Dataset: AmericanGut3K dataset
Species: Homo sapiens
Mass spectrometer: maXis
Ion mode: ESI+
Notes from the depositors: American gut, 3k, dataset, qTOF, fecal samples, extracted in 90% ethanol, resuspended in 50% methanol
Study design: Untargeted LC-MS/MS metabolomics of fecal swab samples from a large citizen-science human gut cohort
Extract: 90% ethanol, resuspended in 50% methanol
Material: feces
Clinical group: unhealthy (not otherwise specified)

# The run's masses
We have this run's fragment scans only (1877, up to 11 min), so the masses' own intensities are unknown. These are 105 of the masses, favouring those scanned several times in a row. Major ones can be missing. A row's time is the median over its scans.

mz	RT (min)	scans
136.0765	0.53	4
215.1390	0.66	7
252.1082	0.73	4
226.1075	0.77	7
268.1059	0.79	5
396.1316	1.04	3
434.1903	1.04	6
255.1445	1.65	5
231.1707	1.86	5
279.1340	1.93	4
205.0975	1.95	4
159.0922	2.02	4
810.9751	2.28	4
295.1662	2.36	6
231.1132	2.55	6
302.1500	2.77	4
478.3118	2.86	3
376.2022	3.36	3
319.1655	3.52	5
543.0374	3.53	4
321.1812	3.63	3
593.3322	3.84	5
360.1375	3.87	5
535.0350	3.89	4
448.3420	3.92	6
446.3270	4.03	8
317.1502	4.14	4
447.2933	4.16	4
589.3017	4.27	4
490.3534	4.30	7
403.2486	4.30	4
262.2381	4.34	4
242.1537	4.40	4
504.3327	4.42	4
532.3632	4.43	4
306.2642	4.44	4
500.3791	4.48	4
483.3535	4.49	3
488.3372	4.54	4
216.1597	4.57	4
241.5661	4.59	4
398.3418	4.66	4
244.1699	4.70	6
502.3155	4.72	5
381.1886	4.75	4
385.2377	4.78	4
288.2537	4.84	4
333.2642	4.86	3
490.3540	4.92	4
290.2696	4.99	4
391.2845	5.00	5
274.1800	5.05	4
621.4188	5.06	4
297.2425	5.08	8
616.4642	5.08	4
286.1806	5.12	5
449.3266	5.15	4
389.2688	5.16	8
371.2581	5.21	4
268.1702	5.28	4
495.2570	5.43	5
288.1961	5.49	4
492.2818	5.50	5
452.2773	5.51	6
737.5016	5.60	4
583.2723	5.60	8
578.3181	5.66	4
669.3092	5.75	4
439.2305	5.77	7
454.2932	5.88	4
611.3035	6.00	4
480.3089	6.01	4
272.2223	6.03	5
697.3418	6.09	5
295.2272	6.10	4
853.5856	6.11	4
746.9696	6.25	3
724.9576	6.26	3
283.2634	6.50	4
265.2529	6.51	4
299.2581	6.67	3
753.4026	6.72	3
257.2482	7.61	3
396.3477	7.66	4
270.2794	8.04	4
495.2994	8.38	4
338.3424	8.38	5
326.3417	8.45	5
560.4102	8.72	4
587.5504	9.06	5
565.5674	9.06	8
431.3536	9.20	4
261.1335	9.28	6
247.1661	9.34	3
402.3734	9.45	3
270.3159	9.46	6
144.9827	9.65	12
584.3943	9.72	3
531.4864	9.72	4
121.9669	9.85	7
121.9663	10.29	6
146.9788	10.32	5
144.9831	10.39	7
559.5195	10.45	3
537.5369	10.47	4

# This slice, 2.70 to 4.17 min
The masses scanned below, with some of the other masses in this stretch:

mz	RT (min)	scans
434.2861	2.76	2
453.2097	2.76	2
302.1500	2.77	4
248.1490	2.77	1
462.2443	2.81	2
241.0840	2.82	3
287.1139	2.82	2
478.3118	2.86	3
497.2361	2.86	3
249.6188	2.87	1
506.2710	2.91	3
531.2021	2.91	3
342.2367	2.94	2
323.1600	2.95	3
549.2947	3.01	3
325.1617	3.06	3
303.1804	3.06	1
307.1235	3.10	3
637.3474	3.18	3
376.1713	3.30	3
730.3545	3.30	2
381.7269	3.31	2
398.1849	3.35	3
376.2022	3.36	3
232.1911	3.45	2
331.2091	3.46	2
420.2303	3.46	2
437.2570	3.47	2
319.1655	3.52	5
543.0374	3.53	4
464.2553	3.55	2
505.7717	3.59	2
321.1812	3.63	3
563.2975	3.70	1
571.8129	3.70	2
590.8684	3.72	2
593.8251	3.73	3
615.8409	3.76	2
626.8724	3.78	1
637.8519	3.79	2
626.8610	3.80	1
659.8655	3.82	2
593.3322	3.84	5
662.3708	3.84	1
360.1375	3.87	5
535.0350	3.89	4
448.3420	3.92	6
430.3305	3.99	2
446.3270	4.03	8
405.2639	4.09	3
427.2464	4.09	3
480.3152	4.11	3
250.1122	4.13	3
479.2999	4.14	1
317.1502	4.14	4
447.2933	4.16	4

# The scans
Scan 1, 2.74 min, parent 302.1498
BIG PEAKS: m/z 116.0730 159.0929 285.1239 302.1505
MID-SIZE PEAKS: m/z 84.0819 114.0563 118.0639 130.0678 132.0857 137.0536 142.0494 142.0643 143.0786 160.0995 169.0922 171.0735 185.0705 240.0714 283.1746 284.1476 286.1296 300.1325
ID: [M+H]+ of C16H19N3O3; probably trp-pro, NC(Cc1c[nH]c2ccccc12)C(=O)N1CCCC1C(=O)O or a near isomer. Class: Carboxylic acids and derivatives.
Possible structures for C16H19N3O3 [M+H]+ (probability):
- trp-pro, NC(Cc1c[nH]c2ccccc12)C(=O)N1CCCC1C(=O)O: 45%
- NC(Cc1cc2ccccc2[nH]1)C(=O)N1CCCC1C(=O)O: 4%
- something else: 51%
Annotated peaks:
- m/z 84.0819 C5H10N+
- m/z 114.0563 C5H8NO2+
- m/z 159.0929 C10H11N2+
- m/z 285.1239 C16H17N2O3+ (loss of NH3)
- m/z 302.1505 precursor

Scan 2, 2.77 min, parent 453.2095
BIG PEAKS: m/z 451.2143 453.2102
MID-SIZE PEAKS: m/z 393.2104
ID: Ion formula probably C24H31F2O6+. This scan alone may not settle the call. Some main peaks are unassigned, so the spectrum may be mixed.

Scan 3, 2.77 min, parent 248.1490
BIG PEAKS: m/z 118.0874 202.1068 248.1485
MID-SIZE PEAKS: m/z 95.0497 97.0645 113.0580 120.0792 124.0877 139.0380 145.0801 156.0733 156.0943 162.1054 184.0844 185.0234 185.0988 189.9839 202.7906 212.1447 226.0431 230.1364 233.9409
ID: Losses from the precursor: C2H6O to 202.1068. By mass alone: 124.0877 C6H10N3+, 118.0874 C5H12NO2+.

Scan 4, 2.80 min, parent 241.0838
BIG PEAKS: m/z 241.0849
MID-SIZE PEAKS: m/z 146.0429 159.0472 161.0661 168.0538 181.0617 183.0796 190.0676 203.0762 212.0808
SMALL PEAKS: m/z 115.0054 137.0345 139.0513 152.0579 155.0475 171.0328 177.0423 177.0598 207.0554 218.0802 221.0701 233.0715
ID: Ion formula probably C13H14NaO3+. This ion alone may not settle the call.

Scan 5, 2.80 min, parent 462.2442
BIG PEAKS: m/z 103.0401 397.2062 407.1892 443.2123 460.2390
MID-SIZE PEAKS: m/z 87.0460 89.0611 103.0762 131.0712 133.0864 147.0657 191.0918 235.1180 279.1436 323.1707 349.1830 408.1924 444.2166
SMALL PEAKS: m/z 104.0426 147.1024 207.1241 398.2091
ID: By mass alone: 133.0864 C6H13O3+, 131.0712 C6H11O3+, 103.0762 C5H11O2+, 103.0401 C4H7O3+.

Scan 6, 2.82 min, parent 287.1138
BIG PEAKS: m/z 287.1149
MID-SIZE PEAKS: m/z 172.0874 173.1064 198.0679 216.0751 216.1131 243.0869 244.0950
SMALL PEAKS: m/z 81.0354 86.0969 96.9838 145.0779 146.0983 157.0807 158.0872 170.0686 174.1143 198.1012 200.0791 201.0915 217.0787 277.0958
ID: Ion formula probably C14H15N4O3+. This scan alone may not settle the call.

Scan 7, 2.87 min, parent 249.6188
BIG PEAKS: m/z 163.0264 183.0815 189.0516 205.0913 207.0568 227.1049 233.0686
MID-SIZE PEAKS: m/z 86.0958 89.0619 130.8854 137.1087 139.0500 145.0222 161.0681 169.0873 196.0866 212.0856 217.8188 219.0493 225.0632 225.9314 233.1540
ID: Not annotated.

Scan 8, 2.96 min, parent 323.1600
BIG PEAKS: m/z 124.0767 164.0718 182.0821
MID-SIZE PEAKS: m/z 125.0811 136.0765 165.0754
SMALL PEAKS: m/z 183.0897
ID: Ion formula probably C16H23N2O5+.
Annotated peaks:
- m/z 124.0767 C7H10NO+
- m/z 136.0765 C8H10NO+
- m/z 164.0718 C9H10NO2+
- m/z 182.0821 C9H12NO3+

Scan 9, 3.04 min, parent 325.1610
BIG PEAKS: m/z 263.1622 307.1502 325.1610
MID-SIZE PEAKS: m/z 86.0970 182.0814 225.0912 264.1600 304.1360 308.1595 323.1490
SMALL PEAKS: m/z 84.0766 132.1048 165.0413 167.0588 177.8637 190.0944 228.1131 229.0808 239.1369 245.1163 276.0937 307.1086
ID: Candidate ion formulas, none certain: C12H25N2O8+, score 0.62. Top candidate: [M+H]+ of C12H24N2O8. If C12H25N2O8+: peaks explained: 307.1502 C12H23N2O7+, 263.1622 C11H23N2O5+, 182.0814 C9H12NO3+, 86.0970 C5H12N+.

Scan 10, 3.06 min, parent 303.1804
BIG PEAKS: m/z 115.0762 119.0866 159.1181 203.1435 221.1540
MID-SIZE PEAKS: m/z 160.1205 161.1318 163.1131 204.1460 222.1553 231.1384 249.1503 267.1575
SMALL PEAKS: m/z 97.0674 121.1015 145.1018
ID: Likely formula C15H26O6 ([M+H]+, ion C15H27O6+).
Annotated peaks:
- m/z 115.0762 C6H11O2+
- m/z 119.0866 C9H11+
- m/z 121.1015 C9H13+
- m/z 145.1018 C11H13+
- m/z 159.1181 C12H15+
- m/z 163.1131 C11H15O+
- m/z 203.1435 C14H19O+
- m/z 221.1540 C14H21O2+
- m/z 231.1384 C15H19O2+
- m/z 249.1503 C15H21O3+ (loss of 3 H2O)

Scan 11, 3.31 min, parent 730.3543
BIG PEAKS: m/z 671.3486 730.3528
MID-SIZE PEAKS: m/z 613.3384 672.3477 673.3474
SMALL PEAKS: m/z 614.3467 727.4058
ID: Level 4: C39H45F2N7O5 | [M+H]+.
Annotated peaks:
- m/z 613.3384 C37H43F2N4O2+
- m/z 671.3486 C38H46FN5O5+•
- m/z 672.3477 C37H44F2N7O3+ (loss of C2H2O2)
- m/z 730.3528 precursor

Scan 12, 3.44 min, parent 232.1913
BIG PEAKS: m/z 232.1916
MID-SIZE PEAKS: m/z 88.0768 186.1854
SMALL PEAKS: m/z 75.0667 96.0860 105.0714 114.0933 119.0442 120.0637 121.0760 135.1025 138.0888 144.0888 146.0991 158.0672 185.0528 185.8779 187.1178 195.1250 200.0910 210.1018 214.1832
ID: Composition C12H26NO3+; not identified further.
Annotated peaks:
- m/z 88.0768 C4H10NO+
- m/z 135.1025 C6H15O3+ (loss of C6H11N)
- m/z 186.1854 C11H24NO+ (loss of CH2O2)
- m/z 232.1916 precursor

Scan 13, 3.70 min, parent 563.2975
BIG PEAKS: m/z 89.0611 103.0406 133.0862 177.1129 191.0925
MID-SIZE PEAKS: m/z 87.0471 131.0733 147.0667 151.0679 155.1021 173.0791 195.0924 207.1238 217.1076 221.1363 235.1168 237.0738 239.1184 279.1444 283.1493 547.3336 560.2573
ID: No annotation.

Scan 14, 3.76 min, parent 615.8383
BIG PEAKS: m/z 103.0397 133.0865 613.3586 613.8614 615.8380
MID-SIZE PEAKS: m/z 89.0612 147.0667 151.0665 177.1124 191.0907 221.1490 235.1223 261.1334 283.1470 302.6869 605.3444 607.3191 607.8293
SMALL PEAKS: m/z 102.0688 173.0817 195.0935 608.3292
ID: By mass alone: 133.0865 C6H13O3+, 103.0397 C4H7O3+. Often a marker: 133.0865 (polyethylene glycol unit); isomers are possible.

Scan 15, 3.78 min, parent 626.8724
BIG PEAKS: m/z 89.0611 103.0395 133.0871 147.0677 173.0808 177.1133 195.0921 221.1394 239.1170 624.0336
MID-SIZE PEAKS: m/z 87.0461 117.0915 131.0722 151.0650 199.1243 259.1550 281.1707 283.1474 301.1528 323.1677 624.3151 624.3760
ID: By mass alone: 133.0871 C6H13O3+, 117.0915 C6H13O2+, 103.0395 C4H7O3+. Often a marker: 133.0871 (polyethylene glycol unit); isomers are possible.

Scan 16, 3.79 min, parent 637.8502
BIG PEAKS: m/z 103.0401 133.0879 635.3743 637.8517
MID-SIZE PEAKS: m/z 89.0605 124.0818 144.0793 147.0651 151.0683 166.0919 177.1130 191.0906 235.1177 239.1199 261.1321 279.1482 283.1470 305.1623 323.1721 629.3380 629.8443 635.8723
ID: By mass alone: 103.0401 C4H7O3+, 89.0605 C4H9O2+. Often a marker: 89.0605 (polyethylene glycol unit); isomers are possible.

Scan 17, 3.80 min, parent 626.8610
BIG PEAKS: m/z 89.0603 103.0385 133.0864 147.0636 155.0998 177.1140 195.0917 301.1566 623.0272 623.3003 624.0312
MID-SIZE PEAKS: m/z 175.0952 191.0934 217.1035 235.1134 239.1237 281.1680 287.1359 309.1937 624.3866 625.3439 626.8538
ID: By mass alone: 133.0864 C6H13O3+, 89.0603 C4H9O2+. Often a marker: 133.0864 (polyethylene glycol unit), 89.0603 (polyethylene glycol unit); isomers are possible.

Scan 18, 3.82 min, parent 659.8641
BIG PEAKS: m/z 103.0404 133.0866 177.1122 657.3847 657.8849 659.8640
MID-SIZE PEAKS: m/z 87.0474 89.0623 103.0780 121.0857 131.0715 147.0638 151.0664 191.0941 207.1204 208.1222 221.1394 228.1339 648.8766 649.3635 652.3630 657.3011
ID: By mass alone: 133.0866 C6H13O3+, 131.0715 C6H11O3+. Often a marker: 133.0866 (polyethylene glycol unit); isomers are possible.

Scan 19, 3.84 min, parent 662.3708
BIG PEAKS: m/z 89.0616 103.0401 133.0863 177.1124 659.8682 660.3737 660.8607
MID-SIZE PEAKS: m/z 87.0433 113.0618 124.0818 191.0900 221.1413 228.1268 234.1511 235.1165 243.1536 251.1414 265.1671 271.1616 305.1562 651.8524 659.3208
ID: Ion formula probably C40H48N5O4+.

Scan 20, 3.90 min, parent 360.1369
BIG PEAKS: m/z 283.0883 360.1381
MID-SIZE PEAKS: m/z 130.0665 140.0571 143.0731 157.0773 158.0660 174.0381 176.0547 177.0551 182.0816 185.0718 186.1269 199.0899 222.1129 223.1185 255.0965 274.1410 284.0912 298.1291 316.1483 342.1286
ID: Composition C18H22N3O3S+; not identified further. This scan alone may not settle the call.

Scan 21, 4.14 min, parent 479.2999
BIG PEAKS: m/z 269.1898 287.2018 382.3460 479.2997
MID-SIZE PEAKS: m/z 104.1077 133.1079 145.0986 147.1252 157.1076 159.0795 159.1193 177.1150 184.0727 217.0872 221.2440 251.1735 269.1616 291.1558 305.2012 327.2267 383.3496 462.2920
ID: By mass alone: 147.1252 C5H15N4O+, 104.1077 C5H14NO+. Often a marker: 104.1077 (choline); isomers are possible.

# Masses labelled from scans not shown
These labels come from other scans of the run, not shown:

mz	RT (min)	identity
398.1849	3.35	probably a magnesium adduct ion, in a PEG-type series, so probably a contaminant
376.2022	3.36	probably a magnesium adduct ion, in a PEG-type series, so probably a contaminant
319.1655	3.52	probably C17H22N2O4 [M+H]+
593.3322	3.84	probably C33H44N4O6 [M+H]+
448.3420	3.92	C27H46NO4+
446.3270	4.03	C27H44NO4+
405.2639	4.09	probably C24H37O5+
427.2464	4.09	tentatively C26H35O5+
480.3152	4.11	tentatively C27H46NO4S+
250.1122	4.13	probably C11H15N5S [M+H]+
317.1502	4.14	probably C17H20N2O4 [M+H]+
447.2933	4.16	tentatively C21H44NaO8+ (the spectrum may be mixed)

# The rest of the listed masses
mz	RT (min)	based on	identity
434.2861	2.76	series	probably an ethoxylated polymer, one of a series 44.026 Da apart in neutral mass
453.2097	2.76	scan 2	tentatively C24H31F2O6+ (the spectrum may be mixed), in a PEG-type series, so probably a contaminant
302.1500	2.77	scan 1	likely trp-pro or an isomer, C16H19N3O3 [M+H]+
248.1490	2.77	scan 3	unlabelled
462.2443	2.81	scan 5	unlabelled
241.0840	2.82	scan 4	tentatively C13H14NaO3+
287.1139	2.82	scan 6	tentatively C14H15N4O3+
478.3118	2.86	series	probably an ethoxylated polymer, one of a series 44.026 Da apart in neutral mass
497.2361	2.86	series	probably an ethoxylated polymer, one of a series 44.026 Da apart in neutral mass
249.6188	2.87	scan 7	unlabelled
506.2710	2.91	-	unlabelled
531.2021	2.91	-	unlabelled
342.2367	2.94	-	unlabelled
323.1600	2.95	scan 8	tentatively C16H23N2O5+
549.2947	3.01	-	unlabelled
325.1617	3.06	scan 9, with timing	probably [M+Na]+ of the molecule that gives 303.1804 (C15H26O6)
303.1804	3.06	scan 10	probably C15H26O6 [M+H]+
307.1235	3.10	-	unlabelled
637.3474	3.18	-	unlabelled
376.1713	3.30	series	probably an ethoxylated polymer, one of a series 44.026 Da apart in neutral mass
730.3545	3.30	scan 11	probably C39H45F2N7O5 [M+H]+
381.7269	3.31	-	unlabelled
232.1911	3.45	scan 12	C12H26NO3+
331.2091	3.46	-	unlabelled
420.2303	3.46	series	probably an ethoxylated polymer, one of a series 44.026 Da apart in neutral mass
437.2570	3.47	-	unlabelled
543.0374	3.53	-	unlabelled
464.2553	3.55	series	probably an ethoxylated polymer, one of a series 44.026 Da apart in neutral mass
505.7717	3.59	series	probably an ethoxylated polymer, one of a series 44.026 Da apart in neutral mass
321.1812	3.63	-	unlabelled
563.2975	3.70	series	probably an ethoxylated polymer, one of a series 44.026 Da apart in neutral mass
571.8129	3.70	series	probably an ethoxylated polymer, one of a series 44.026 Da apart in neutral mass
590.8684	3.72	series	probably an ethoxylated polymer, one of a series 44.026 Da apart in neutral mass
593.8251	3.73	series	probably an ethoxylated polymer, one of a series 44.026 Da apart in neutral mass
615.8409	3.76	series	probably an ethoxylated polymer, one of a series 44.026 Da apart in neutral mass
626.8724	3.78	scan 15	unlabelled
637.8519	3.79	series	probably an ethoxylated polymer, one of a series 44.026 Da apart in neutral mass
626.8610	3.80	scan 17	unlabelled
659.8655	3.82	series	probably an ethoxylated polymer, one of a series 44.026 Da apart in neutral mass
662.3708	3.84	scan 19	tentatively C40H48N5O4+
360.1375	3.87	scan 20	probably C18H22N3O3S+
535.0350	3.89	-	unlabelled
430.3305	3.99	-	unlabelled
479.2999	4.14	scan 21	unlabelled

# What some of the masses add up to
- At 3.06 min, 2 masses probably come from one molecule, C15H26O6: 303.1804 [M+H]+ and 325.1617 [M+Na]+.